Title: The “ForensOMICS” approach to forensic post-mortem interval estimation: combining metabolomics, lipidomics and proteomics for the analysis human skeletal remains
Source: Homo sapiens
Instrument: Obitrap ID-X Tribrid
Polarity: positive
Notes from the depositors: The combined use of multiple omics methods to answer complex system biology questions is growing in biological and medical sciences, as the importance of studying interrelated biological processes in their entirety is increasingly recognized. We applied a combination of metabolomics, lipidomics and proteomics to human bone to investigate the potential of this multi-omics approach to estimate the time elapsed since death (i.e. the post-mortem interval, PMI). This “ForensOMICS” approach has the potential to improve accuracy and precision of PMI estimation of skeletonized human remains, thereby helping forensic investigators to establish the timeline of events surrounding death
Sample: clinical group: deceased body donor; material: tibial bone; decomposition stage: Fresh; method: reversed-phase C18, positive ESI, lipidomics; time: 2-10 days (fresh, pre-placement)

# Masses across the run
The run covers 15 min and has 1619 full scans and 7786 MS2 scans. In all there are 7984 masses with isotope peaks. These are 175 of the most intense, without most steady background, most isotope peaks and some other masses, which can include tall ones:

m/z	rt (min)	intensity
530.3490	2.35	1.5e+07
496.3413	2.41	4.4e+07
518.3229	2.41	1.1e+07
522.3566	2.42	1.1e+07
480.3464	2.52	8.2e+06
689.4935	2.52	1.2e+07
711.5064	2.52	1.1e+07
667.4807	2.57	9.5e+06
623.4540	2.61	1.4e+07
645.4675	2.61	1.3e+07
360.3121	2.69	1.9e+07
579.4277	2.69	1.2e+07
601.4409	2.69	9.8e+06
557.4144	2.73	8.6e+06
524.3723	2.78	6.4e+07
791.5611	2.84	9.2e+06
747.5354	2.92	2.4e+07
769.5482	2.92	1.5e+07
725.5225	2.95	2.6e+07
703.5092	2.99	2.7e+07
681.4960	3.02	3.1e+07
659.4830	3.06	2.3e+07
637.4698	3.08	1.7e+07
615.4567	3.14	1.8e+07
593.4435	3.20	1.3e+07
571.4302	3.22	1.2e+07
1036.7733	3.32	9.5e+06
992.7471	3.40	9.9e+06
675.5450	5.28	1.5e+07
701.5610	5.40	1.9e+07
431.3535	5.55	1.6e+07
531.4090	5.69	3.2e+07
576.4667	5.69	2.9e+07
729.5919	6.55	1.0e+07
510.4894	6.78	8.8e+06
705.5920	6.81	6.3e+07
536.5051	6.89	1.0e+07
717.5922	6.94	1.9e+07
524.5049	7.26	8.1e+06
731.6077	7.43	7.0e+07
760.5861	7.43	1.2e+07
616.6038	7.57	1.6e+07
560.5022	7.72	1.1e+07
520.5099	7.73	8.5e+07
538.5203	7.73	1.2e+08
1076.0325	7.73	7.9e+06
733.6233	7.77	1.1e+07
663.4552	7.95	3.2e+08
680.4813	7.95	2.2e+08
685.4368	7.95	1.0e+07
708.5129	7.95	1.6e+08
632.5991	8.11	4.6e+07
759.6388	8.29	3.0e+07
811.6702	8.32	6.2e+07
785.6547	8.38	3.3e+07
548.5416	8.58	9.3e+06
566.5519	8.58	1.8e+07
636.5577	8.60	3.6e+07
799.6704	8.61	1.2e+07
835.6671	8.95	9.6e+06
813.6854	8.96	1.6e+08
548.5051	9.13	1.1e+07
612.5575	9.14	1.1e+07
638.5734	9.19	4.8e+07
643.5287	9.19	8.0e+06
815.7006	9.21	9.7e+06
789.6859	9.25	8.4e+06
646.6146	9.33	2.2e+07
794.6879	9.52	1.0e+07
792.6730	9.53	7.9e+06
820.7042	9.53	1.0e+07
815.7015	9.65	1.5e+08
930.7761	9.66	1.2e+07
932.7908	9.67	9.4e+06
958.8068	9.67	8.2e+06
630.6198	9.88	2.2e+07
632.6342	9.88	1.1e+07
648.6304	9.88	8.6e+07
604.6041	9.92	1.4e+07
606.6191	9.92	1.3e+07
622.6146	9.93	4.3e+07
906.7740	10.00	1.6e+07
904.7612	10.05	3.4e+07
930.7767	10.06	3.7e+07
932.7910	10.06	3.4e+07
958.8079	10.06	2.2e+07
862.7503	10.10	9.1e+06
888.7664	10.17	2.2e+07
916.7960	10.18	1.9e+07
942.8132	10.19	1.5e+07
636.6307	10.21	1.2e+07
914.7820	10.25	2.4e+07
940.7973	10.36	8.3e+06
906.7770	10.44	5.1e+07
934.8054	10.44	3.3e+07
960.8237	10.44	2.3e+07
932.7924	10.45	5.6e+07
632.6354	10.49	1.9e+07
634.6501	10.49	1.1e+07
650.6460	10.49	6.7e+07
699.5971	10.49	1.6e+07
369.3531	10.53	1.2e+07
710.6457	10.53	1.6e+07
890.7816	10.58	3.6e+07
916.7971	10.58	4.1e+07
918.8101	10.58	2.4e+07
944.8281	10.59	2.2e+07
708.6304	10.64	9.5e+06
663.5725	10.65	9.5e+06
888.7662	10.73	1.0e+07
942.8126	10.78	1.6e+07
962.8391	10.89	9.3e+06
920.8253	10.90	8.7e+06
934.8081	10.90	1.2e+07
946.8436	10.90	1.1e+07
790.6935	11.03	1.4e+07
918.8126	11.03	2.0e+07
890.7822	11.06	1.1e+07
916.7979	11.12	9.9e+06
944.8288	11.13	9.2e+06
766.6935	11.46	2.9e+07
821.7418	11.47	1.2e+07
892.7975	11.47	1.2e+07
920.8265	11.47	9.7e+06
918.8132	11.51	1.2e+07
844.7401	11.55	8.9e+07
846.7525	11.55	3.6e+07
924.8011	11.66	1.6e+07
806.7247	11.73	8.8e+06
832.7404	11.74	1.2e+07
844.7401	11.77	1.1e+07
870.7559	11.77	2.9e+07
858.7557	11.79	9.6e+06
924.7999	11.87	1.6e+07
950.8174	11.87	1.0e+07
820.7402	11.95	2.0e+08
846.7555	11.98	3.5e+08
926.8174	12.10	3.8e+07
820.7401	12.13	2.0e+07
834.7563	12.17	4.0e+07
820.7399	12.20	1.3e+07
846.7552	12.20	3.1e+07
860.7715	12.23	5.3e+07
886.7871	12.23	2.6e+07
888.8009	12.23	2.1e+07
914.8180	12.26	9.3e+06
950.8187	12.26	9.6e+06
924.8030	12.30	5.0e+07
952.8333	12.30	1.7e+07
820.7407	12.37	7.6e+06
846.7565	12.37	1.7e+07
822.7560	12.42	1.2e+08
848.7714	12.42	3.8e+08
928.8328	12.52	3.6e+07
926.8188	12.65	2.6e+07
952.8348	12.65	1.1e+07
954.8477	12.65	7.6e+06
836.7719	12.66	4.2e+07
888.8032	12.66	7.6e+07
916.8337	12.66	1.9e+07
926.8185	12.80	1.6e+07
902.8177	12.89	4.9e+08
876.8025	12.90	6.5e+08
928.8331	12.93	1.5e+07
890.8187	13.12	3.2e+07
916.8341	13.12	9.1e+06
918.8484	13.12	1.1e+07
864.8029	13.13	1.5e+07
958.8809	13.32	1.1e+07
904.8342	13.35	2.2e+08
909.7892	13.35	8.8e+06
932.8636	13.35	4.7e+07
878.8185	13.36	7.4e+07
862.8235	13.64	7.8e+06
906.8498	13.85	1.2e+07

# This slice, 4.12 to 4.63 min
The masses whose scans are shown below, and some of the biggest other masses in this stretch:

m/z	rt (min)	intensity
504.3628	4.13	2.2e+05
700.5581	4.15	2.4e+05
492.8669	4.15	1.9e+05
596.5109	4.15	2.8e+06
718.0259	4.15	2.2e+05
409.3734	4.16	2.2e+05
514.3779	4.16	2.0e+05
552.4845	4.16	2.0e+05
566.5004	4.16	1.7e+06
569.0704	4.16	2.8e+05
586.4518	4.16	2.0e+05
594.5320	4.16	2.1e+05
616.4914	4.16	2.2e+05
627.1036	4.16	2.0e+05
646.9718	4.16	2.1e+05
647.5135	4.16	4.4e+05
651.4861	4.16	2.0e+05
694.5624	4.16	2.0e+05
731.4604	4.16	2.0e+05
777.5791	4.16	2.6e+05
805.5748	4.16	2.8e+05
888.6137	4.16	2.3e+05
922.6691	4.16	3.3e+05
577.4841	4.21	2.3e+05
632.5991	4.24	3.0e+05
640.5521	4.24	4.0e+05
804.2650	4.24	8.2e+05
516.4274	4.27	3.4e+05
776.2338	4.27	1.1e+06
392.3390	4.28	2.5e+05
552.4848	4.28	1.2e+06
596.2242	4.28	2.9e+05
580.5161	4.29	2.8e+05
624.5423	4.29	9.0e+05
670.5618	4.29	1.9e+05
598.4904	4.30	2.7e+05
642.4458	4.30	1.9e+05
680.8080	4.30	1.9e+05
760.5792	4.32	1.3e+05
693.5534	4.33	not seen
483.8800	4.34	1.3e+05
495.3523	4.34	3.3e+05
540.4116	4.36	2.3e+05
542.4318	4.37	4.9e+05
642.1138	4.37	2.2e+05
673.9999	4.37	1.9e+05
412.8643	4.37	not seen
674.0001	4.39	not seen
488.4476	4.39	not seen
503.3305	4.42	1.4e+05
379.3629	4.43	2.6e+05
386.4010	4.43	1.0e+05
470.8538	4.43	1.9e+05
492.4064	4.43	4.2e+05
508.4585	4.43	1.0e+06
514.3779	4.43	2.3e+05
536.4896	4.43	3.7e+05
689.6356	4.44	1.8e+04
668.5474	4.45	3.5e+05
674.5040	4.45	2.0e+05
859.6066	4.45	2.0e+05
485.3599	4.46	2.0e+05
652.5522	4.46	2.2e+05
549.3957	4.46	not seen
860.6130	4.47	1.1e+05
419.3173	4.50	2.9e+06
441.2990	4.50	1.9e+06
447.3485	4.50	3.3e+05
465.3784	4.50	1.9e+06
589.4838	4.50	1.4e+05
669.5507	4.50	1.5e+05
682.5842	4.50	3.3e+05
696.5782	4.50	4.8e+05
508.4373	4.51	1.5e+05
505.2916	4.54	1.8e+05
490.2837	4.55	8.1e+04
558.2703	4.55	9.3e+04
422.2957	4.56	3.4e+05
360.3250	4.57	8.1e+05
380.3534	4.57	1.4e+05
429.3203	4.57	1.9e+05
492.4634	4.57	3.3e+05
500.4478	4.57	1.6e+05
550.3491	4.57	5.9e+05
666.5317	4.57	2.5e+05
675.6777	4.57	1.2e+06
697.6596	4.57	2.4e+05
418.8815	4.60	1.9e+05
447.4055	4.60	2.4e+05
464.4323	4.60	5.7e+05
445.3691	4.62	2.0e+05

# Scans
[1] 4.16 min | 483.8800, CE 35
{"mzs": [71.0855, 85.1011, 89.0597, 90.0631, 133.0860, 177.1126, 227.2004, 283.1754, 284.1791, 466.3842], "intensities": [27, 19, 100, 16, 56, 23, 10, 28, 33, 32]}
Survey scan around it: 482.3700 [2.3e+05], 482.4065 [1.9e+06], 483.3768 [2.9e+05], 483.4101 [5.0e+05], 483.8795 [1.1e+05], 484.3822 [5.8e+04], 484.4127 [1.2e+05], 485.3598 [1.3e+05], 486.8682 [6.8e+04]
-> Fragments with one fitting formula: 89.0597 C4H9O2+, 85.1011 C6H13+, 71.0855 C5H11+. Possible markers: 89.0597 (polyethylene glycol unit). Formula: undetermined. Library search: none. The spectrum may be mixed.

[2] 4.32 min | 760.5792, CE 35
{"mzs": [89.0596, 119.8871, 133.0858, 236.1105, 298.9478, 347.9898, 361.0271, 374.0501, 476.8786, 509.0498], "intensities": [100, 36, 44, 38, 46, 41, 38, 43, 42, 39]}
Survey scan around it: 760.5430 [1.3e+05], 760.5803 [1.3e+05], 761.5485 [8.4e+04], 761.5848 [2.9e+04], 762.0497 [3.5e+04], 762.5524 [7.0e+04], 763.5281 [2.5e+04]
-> Fragments with one fitting formula: 89.0596 C4H9O2+. Possible markers: 89.0596 (polyethylene glycol unit). Formula: undetermined. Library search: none.

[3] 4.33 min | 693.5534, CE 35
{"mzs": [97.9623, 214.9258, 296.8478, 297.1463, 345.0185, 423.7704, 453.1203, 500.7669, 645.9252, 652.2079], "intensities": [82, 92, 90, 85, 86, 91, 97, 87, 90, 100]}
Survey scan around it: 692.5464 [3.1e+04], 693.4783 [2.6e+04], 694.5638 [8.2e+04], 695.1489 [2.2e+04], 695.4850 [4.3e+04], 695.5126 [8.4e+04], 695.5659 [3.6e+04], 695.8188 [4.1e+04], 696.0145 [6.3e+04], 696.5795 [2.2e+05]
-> Composition C39H73N4O6+; not identified further. A better scan would help confirm this.

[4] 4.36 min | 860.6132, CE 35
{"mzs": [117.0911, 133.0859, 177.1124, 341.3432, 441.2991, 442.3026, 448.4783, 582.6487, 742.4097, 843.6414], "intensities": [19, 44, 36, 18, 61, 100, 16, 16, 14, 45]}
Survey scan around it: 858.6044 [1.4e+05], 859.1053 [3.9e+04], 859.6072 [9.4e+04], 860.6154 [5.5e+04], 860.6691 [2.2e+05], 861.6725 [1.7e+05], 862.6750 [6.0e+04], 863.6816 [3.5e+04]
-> Composition C52H84NaO8+; not identified further. What was isolated is the M+1 isotope of that ion. The spectrum may be mixed.

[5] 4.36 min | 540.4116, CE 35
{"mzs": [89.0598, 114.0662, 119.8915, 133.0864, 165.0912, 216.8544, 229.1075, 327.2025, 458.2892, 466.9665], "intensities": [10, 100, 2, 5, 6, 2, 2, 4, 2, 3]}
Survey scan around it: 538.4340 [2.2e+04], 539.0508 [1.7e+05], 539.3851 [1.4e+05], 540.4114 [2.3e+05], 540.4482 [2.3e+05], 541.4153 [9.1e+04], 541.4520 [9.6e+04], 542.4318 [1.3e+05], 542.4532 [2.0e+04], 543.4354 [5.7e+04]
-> Best ion formula, uncertain: C27H58NO9+. This spectrum alone may not be enough to confirm it.

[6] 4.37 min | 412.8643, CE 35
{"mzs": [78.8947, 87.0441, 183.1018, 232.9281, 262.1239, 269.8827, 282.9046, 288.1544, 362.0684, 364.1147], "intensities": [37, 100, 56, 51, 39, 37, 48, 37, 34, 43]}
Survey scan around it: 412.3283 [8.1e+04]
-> Reads as inorganic or metal-containing ion. A better scan would help confirm this. (p = 0.78)

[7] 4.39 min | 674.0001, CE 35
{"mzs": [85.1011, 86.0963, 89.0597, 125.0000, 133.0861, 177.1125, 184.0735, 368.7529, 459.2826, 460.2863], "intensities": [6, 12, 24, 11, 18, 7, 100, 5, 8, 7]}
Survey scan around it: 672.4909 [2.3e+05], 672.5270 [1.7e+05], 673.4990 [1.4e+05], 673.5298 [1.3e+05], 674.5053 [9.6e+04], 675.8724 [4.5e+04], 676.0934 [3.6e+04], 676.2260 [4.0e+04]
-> Fragments with one fitting formula: 89.0597 C4H9O2+, 86.0963 C5H12N+, 85.1011 C6H13+. Possible markers: 89.0597 (polyethylene glycol unit). Formula: undetermined. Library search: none.

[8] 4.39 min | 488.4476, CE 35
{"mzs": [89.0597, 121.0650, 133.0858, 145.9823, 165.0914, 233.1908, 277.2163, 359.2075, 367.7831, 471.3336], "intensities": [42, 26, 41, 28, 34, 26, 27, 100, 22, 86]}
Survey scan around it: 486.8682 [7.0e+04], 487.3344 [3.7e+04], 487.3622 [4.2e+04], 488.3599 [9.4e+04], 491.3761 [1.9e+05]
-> Fragments with one fitting formula: 165.0914 C10H13O2+, 121.0650 C8H9O+, 89.0597 C4H9O2+. Possible markers: 89.0597 (polyethylene glycol unit). Formula: undetermined. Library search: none.

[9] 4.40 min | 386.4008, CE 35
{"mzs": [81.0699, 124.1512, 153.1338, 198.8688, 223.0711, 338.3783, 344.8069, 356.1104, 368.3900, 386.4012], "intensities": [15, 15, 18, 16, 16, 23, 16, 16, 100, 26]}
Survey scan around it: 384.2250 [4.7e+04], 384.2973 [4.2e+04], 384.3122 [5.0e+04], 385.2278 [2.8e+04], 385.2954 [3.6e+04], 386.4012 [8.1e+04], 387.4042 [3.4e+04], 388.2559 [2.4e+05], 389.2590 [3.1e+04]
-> Best ion formula, uncertain: C24H52NO2+. A better scan would help confirm this. (p = 0.86).
Peak formulas, by exact mass: 386.4012 C24H52NO2+ (precursor); 368.3900 C24H50NO+ loss of H2O; 338.3783 C23H48N+ loss of CH4O2; 81.0699 C6H9+

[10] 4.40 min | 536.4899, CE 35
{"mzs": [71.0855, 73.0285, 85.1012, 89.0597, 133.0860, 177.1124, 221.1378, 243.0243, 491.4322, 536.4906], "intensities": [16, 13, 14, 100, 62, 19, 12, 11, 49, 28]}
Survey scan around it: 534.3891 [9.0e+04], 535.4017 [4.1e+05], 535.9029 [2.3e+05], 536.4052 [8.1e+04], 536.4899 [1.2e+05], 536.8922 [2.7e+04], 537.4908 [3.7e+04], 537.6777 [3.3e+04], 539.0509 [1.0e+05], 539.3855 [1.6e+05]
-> Ion C30H66NO6+, likely [M+NH4]+ of C30H62O6; structure open. (p = 0.81) The spectrum may be mixed.
Ranked candidates for C30H62O6 [M+NH4]+: CCCCCCCCCCCCCCCCCCCCOCCOCCOCCOCCOCCO (in silico), p=20%; none of these, p=80%
Peak formulas, by exact mass: 536.4906 C30H66NO6+ (precursor); 491.4322 C28H59O6+ loss of C2H7N; 85.1012 C6H13+; 73.0285 C3H5O2+; 71.0855 C5H11+

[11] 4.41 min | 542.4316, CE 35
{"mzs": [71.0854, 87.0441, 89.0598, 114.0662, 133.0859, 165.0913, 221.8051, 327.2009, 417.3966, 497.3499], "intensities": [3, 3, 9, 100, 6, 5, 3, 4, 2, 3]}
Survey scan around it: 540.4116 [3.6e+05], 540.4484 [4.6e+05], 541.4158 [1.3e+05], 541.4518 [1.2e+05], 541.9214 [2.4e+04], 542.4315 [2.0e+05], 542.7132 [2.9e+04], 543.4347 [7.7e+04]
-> Fragments with one fitting formula: 114.0662 C4H8N3O+, 89.0598 C4H9O2+. Ranked ion formulas (unconfirmed): C33H56N3O3+ 0.12. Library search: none.

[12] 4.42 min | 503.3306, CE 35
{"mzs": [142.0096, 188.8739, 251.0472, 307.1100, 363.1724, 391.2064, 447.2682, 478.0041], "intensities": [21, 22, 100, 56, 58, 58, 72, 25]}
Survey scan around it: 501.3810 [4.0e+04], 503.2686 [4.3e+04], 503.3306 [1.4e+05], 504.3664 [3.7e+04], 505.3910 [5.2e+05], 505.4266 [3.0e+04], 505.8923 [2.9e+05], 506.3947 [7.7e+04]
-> Tentatively bis(2,4-ditert-butylphenyl) ethyl phosphate, CCOP(=O)(Oc1ccc(C(C)(C)C)cc1C(C)(C)C)Oc1ccc(C(C)(C)C)cc1C(C)(C)C (C30H47O4P, [M+H]+). (p = 0.60). Class: Organic phosphoric acids and derivatives.
Ranked candidates for C30H47O4P [M+H]+: bis(2,4-ditert-butylphenyl) ethyl phosphate, CCOP(=O)(Oc1ccc(C(C)(C)C)cc1C(C)(C)C)Oc1ccc(C(C)(C)C)cc1C(C)(C)C, p=60%; none of these, p=40%
Peak formulas, by exact mass: 363.1724 C20H28O4P+; 307.1100 C16H20O4P+; 251.0472 C12H12O4P+

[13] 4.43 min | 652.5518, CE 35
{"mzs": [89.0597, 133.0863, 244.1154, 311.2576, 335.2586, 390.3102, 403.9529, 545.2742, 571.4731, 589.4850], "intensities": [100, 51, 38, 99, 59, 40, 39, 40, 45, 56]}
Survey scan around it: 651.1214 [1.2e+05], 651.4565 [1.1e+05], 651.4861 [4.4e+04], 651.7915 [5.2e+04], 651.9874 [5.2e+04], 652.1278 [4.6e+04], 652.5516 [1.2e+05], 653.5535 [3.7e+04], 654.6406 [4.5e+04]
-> Best ion formula, uncertain: C39H74NO6+. (p = 0.71).
Peak formulas, by exact mass: 589.4850 C37H65O5+; 571.4731 C37H63O4+; 335.2586 C21H35O3+; 311.2576 C19H35O3+

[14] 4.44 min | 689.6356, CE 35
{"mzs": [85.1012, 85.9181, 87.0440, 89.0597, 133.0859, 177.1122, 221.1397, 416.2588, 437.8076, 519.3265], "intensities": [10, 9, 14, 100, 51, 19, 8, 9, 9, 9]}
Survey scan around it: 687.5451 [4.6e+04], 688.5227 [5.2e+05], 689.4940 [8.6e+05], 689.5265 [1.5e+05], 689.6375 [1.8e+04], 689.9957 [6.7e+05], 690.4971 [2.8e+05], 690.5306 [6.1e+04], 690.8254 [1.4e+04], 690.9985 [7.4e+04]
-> Fragments with one fitting formula: 89.0597 C4H9O2+, 87.0440 C4H7O2+, 85.1012 C6H13+. Possible markers: 89.0597 (polyethylene glycol unit). Formula: undetermined. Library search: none. The spectrum may be mixed.

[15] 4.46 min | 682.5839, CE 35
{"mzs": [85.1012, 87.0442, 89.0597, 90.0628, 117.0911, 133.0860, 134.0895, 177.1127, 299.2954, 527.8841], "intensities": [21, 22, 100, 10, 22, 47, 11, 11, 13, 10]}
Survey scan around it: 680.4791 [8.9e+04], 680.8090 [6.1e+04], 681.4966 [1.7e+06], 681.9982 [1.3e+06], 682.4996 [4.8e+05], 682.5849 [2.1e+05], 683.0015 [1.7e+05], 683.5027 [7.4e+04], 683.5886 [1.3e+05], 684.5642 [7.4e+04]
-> Ion C37H80NO9+, likely [M+NH4]+ of C37H76O9; structure open. (p = 0.86) Class: Organooxygen compounds. The spectrum may be mixed.
Ranked candidates for C37H76O9 [M+NH4]+: CCCCCCCCCCCCCCCCCCOCC(C)OCC(C)OCC(C)OCCOCCOCCOCCOCCO (in silico), p=6%; CCCCCCCCCCCCCCCOCCOCCOCCOCCOCCOCCOCCOCCOCCCCCC, p=4%; CCCCCCCCCCCCCCCCCCCCCOCCOCCOCCOCCOCCOCCOCCOCCO (in silico), p=4%; CCCCCCCCCCCCCCCCCCCOCC(C)OCC(C)OCCOCCOCCOCCOCCOCCO (in silico), p=3%; none of these, p=83%
Peak formulas, by exact mass: 299.2954 C19H39O2+; 117.0911 C6H13O2+; 87.0442 C4H7O2+; 85.1012 C6H13+

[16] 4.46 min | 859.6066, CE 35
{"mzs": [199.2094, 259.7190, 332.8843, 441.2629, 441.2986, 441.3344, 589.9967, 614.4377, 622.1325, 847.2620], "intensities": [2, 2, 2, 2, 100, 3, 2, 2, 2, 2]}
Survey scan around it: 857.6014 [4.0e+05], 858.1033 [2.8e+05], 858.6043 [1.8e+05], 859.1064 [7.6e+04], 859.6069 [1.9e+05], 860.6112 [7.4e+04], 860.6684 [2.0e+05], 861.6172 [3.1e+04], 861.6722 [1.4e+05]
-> Composition C52H84NaO8+; not identified further. A better scan would help confirm this. (p = 0.95)

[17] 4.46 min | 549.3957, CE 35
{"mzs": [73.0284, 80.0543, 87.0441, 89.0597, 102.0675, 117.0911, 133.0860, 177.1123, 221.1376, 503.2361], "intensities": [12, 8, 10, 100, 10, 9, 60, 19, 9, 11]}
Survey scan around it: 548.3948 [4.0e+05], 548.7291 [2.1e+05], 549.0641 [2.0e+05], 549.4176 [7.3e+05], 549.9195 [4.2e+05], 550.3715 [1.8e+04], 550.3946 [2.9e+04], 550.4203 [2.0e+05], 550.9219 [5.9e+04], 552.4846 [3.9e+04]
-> Fragments with one fitting formula: 117.0911 C6H13O2+, 89.0597 C4H9O2+, 87.0441 C4H7O2+, 73.0284 C3H5O2+. Possible markers: 89.0597 (polyethylene glycol unit). Formula: undetermined. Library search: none.

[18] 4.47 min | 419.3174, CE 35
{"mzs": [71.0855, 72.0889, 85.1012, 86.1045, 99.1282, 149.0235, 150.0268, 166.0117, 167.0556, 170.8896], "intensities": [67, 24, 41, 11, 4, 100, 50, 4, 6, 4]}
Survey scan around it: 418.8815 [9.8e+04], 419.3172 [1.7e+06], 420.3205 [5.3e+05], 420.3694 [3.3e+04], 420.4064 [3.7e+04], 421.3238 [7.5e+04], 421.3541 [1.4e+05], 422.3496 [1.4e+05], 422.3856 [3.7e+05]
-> Composition C26H43O4+; not identified further. (p = 0.92). Class: Benzene and substituted derivatives. A better scan would help confirm this.
Ranked candidates for C26H42O4 [M+H]+: Diisononyl phthalate, CC(C)CCCCCCOC(=O)c1ccccc1C(=O)OCCCCCCC(C)C, p=14%; Octyl decyl phthalate, CCCCCCCCCCOC(=O)c1ccccc1C(=O)OCCCCCCCC, p=4%; CC(C)CCCCCCCCCCCOC(=O)c1ccccc1C(=O)OCC(C)C, p=3%; bis(2-ethylheptyl) benzene-1,2-dicarboxylate, CCCCCC(CC)COC(=O)c1ccccc1C(=O)OCC(CC)CCCCC, p=3%; none of these, p=76%
Peak formulas, by exact mass: 149.0235 C8H5O3+; 85.1012 C6H13+; 71.0855 C5H11+

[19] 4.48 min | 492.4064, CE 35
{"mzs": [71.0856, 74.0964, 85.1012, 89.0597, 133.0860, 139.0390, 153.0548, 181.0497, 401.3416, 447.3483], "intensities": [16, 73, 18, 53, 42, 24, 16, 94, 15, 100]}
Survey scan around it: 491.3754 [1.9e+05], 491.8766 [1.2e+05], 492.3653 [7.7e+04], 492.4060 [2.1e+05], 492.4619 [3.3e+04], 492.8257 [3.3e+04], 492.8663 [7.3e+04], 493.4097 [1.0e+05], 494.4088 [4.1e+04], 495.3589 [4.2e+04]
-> Best ion formula, uncertain: C30H54NO4+. This spectrum alone may not be enough to confirm it. (p = 0.52) The spectrum may be mixed.
Peak formulas, by exact mass: 447.3483 C28H47O4+ loss of C2H7N; 401.3416 C27H45O2+ loss of C3H9NO2; 181.0497 C9H9O4+; 153.0548 C8H9O3+; 139.0390 C7H7O3+; 85.1012 C6H13+; 71.0856 C5H11+

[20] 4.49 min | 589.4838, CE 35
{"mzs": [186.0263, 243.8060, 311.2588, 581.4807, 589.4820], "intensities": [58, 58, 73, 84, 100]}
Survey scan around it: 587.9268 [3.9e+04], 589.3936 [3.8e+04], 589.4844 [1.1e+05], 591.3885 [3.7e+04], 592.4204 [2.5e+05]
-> Best ion formula, uncertain: C37H65O5+.

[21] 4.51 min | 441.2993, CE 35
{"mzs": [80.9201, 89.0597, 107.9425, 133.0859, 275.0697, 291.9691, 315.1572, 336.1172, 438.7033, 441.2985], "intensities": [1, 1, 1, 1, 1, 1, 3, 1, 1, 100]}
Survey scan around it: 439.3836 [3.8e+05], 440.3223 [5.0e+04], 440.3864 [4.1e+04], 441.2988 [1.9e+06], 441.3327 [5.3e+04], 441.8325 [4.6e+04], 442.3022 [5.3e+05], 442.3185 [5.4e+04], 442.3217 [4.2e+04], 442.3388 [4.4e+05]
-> Appears at about the same time as scan 18, and together they fit one molecule, C26H42O4, as [M+H]+ there and [M+Na]+ here. That would make the ion C26H42NaO4+.
Ranked candidates for C26H42O4 [M+Na]+: Diisononyl phthalate, CC(C)CCCCCCOC(=O)c1ccccc1C(=O)OCCCCCCC(C)C, p=26%; Bis(3,5,5-trimethylhexyl) phthalate, CC(CCOC(=O)c1ccccc1C(=O)OCCC(C)CC(C)(C)C)CC(C)(C)C, p=7%; CCC(C)CCCCCOC(=O)c1ccccc1C(=O)OCC(C)CCC(C)CC, p=3%; bis(2-methyloctyl) benzene-1,2-dicarboxylate, CCCCCCC(C)COC(=O)c1ccccc1C(=O)OCC(C)CCCCCC, p=3%; none of these, p=61%
Peak formulas, by exact mass: 441.2985 C26H42NaO4+ (precursor); 315.1572 C17H24NaO4+

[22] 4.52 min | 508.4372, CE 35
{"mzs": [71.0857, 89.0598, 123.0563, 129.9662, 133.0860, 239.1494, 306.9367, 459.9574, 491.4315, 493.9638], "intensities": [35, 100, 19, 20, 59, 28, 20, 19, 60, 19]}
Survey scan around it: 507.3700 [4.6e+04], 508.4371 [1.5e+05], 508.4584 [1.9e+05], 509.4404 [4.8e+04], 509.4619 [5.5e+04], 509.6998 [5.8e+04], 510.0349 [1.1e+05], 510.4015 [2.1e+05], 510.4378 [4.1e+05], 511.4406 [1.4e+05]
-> Fragments with one fitting formula: 89.0598 C4H9O2+, 71.0857 C5H11+. Possible markers: 89.0598 (polyethylene glycol unit). Formula: undetermined. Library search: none. The spectrum may be mixed.

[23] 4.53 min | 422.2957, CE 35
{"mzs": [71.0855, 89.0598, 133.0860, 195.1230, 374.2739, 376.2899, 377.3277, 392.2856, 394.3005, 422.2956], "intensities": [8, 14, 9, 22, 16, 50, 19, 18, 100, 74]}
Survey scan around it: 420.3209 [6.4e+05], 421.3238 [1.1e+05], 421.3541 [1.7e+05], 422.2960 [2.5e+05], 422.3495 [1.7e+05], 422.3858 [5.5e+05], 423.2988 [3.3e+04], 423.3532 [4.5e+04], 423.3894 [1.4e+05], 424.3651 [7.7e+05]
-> Precursor loses CO to 394.3005, CH2O2 to 376.2899. Fragments with one fitting formula: 89.0598 C4H9O2+, 71.0855 C5H11+. Formula: undetermined. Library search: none. The spectrum may be mixed.

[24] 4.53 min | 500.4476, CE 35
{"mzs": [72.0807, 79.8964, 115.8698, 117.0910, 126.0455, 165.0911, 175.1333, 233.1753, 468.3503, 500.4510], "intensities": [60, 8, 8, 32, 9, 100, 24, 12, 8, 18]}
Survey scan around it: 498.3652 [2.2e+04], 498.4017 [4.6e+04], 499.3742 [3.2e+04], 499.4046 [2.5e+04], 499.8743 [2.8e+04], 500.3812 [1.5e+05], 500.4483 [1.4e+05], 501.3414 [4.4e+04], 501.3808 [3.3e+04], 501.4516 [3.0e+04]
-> Ranked ion formulas (unconfirmed): C33H58NO2+ 0.80. If right, neutral C33H57NO2, [M+H]+. Under C33H58NO2+: fragments: 165.0911 C10H13O2+, 117.0910 C6H13O2+, 72.0807 C4H10N+. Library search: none. The spectrum may be mixed.

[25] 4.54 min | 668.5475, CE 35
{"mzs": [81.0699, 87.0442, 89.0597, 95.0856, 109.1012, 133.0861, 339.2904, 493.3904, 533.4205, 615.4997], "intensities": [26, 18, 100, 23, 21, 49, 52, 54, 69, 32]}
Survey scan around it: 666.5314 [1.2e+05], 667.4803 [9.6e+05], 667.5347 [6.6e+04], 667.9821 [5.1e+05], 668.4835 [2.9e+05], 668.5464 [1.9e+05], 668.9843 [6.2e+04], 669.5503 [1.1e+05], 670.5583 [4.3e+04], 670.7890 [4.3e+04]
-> Ion C39H74NO7+, likely [M+NH4]+ of C39H70O7; structure open. A better scan would help confirm this. (p = 0.76) The spectrum may be mixed.
Peak formulas, by exact mass: 615.4997 C39H67O5+ loss of 2 H2O + NH3; 493.3904 C30H53O5+; 339.2904 C21H39O3+; 109.1012 C8H13+; 95.0856 C7H11+; 87.0442 C4H7O2+; 81.0699 C6H9+

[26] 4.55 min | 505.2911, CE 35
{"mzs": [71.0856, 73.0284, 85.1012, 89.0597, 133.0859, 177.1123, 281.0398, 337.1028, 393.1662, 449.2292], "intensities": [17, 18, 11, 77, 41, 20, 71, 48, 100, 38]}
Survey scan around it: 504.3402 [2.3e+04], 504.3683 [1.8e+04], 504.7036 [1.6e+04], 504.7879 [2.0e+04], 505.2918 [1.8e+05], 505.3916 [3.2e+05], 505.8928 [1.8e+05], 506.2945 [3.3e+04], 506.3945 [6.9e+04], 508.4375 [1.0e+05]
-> Precursor loses C4H8 to 449.2292. Ranked ion formulas (unconfirmed): C27H41N2O7+ 0.63. Under C27H41N2O7+: assigned product ions: 449.2292 C23H33N2O7+, 393.1662 C19H25N2O7+, 337.1028 C15H17N2O7+, 281.0398 C11H9N2O7+, 85.1012 C6H13+, 73.0284 C3H5O2+, 71.0856 C5H11+. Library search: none. The spectrum may be mixed.

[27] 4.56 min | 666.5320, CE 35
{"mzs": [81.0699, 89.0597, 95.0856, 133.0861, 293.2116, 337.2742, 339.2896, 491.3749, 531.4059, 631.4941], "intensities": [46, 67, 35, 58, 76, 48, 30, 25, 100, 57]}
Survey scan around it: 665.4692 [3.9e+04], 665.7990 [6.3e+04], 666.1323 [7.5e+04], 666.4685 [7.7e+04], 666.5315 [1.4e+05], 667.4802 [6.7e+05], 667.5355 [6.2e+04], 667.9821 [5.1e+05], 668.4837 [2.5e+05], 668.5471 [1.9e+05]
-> Best ion formula, uncertain: C39H72NO7+. (p = 0.84) The spectrum may be mixed.
Ranked candidates for C39H68O7 [M+NH4]+: Uvaricin, CCCCCCCCCCC(OC(C)=O)C1CCC(C2CCC(C(O)CCCCCCCCCCCCC3=CC(C)OC3=O)O2)O1, p=27%; none of these, p=73%
Peak formulas, by exact mass: 631.4941 C39H67O6+ loss of H2O + NH3; 491.3749 C30H51O5+; 339.2896 C21H39O3+; 337.2742 C21H37O3+; 293.2116 C18H29O3+; 95.0856 C7H11+; 81.0699 C6H9+

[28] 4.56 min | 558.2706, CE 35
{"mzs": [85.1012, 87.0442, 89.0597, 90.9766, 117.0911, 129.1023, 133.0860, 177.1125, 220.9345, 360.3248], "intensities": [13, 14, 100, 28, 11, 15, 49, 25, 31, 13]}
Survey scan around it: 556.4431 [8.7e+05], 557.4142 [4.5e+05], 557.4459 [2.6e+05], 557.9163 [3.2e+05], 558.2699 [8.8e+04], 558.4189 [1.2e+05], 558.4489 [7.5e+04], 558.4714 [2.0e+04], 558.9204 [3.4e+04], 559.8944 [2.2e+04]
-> Fragments with one fitting formula: 129.1023 C6H13N2O+, 117.0911 C6H13O2+, 89.0597 C4H9O2+, 87.0442 C4H7O2+, 85.1012 C6H13+. Possible markers: 89.0597 (polyethylene glycol unit). Formula: undetermined. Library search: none. The spectrum may be mixed.

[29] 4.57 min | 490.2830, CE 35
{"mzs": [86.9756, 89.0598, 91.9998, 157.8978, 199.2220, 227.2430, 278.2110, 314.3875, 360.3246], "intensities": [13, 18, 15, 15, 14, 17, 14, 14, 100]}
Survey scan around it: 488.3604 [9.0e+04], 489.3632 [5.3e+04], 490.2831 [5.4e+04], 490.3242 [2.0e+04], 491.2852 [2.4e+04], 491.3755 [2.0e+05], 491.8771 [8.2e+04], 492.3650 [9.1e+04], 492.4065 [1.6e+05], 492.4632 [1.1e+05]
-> Fragments with one fitting formula: 89.0598 C4H9O2+. Possible markers: 89.0598 (polyethylene glycol unit). Ranked ion formulas (unconfirmed): C22H47NNaO5P2+ 0.27. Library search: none.

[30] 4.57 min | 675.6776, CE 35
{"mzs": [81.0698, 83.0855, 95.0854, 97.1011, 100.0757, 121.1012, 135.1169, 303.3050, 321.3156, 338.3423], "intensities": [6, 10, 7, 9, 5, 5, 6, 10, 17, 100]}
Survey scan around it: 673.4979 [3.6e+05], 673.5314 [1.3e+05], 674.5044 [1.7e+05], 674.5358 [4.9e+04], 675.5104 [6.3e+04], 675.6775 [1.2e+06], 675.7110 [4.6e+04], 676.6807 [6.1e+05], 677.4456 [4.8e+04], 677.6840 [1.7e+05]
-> Composition C44H87N2O2+; not identified further. (p = 0.98).
Peak formulas, by exact mass: 338.3423 C22H44NO+; 321.3156 C22H41O+; 303.3050 C22H39+; 135.1169 C10H15+; 121.1012 C9H13+; 100.0757 C5H10NO+; 97.1011 C7H13+; 95.0854 C7H11+; 83.0855 C6H11+; 81.0698 C6H9+

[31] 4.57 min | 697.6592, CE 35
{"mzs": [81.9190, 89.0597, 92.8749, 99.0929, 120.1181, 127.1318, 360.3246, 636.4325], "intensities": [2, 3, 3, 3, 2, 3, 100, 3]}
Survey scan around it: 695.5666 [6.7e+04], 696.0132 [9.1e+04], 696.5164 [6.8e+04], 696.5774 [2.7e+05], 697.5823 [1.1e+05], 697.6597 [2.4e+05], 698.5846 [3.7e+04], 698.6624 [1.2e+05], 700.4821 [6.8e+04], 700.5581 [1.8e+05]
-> Composition C44H86N2NaO2+; not identified further. Another ion of the same compound would help confirm this. (p = 0.97).
Peak formulas, by exact mass: 360.3246 C22H43NNaO+

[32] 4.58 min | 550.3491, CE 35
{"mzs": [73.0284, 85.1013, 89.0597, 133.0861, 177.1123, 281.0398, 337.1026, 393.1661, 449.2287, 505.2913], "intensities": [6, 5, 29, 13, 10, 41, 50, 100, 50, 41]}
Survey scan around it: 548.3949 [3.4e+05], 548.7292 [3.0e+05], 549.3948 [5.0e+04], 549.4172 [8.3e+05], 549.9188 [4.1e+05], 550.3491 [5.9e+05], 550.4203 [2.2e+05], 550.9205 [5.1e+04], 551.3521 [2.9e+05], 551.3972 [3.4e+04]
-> Precursor loses C2H7N to 505.2913. Ranked ion formulas (unconfirmed): C29H48N3O7+ 0.56. If right, neutral C29H47N3O7, [M+H]+. Under C29H48N3O7+: assigned ions: 505.2913 C27H41N2O7+, 449.2287 C23H33N2O7+, 393.1661 C19H25N2O7+, 337.1026 C15H17N2O7+, 85.1013 C6H13+, 73.0284 C3H5O2+. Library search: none. The spectrum may be mixed.

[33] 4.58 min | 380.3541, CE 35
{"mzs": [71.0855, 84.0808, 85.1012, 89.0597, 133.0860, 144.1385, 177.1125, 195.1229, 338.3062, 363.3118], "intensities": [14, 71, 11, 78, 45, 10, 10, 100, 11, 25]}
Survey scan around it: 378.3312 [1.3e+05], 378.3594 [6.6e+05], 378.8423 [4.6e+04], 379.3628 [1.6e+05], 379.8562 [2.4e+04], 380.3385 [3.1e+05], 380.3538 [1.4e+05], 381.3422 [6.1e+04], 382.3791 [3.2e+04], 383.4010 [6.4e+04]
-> Fragments with one fitting formula: 144.1385 C8H18NO+, 89.0597 C4H9O2+, 85.1012 C6H13+, 84.0808 C5H10N+, 71.0855 C5H11+. Possible markers: 89.0597 (polyethylene glycol unit), 84.0808 (lysine or pipecolate immonium). Formula: undetermined. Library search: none. The spectrum may be mixed.

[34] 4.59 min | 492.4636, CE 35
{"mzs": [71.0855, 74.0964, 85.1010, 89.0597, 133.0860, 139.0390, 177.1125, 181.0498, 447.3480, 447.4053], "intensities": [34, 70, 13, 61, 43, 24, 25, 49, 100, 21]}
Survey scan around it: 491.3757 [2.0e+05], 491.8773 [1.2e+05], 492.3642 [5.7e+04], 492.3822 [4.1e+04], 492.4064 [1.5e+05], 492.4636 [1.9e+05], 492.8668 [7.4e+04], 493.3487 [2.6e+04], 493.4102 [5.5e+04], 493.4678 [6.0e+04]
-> Best ion formula, uncertain: C28H62NO5+. (p = 0.44) The spectrum may be mixed.
Peak formulas, by exact mass: 447.4053 C26H55O5+ loss of C2H7N; 85.1010 C6H13+; 71.0855 C5H11+

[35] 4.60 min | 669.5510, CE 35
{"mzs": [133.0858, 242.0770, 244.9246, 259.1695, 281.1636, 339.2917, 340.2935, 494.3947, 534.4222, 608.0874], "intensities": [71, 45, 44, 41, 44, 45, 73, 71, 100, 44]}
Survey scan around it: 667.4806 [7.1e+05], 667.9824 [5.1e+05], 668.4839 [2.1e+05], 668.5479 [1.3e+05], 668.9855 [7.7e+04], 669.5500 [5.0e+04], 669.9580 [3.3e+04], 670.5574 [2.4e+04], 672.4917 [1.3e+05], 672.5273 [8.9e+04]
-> Composition C39H74NO7+; not identified further. What was isolated is the M+1 isotope of that ion. The spectrum may be mixed.

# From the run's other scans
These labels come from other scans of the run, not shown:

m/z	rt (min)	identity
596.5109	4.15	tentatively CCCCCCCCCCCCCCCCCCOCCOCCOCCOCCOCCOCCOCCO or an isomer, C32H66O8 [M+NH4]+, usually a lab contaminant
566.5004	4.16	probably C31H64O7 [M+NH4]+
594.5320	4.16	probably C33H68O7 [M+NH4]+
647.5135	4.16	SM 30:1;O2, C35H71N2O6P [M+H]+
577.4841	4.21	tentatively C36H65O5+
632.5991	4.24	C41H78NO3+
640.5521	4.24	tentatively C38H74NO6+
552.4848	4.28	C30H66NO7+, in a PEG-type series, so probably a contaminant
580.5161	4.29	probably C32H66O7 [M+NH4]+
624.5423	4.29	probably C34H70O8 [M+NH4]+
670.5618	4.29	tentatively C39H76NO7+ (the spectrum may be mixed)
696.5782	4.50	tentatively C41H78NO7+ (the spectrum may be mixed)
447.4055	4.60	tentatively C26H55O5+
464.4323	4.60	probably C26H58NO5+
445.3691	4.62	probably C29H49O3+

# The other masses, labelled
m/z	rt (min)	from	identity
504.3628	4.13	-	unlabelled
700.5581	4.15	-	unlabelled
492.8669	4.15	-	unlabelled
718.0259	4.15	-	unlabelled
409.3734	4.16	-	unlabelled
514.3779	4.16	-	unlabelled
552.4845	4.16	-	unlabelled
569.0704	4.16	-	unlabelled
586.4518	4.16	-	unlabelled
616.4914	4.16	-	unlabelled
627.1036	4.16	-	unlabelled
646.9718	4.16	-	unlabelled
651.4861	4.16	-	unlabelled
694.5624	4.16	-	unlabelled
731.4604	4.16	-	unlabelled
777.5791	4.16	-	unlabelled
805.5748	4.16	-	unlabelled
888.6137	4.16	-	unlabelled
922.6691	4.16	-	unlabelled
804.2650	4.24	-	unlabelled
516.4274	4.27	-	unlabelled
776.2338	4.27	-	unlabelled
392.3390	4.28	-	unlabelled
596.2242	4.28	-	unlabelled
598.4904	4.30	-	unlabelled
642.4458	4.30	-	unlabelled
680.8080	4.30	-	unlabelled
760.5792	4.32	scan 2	unlabelled
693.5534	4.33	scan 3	probably C39H73N4O6+ (not in the survey scan, so doubtful)
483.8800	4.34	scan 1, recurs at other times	unlabelled (perhaps background, or a peak's tail)
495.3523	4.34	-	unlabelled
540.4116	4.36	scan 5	tentatively C27H58NO9+
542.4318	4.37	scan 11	unlabelled
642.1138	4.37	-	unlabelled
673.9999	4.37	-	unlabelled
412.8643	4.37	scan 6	probably an inorganic or metal-containing ion (not in the survey scan, so doubtful)
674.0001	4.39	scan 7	unlabelled
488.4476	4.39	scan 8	unlabelled
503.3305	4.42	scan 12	tentatively bis(2,4-ditert-butylphenyl) ethyl phosphate, C30H47O4P [M+H]+, usually a lab contaminant
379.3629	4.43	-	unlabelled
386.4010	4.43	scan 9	tentatively C24H52NO2+
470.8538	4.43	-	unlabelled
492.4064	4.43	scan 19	tentatively C30H54NO4+ (the spectrum may be mixed)
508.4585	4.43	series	probably an ethoxylated polymer, one of a series with steps of C2H4O
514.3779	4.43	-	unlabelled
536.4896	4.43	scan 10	probably C30H62O6 [M+NH4]+ (the spectrum may be mixed)
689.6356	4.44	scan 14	unlabelled
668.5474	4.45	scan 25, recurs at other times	probably C39H70O7 [M+NH4]+ (the spectrum may be mixed) (perhaps background, or a peak's tail)
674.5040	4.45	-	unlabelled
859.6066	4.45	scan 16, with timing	probably [2M+Na]+ of the molecule that gives 419.3173 (C26H42O4)
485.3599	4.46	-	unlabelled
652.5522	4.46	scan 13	tentatively C39H74NO6+
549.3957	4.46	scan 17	unlabelled
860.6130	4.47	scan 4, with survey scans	probably an isotope peak of 859.6066
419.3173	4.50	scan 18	probably C26H43O4+, which with 441.2990 and 859.6066 fits [M+H]+ of C26H42O4
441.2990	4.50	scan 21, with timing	probably [M+Na]+ of the molecule that gives 419.3173 (C26H42O4)
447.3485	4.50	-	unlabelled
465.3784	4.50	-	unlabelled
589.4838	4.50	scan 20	tentatively C37H65O5+
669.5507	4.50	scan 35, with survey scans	probably an isotope peak of 668.5474
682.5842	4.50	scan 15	probably C37H76O9 [M+NH4]+ (the spectrum may be mixed)
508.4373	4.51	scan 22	unlabelled
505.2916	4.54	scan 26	unlabelled
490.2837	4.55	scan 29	unlabelled
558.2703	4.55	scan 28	unlabelled
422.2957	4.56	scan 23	unlabelled
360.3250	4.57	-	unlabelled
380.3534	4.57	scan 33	unlabelled
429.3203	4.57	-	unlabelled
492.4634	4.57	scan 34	tentatively C28H62NO5+ (the spectrum may be mixed)
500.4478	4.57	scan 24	unlabelled
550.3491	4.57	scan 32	unlabelled
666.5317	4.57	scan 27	tentatively C39H72NO7+ (the spectrum may be mixed)
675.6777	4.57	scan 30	C44H87N2O2+
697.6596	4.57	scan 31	probably C44H86N2NaO2+
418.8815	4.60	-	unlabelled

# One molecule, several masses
- At 4.50 min, 3 masses probably come from one molecule, C26H42O4: 419.3173 [M+H]+, 441.2990 [M+Na]+ and 859.6066 [2M+Na]+.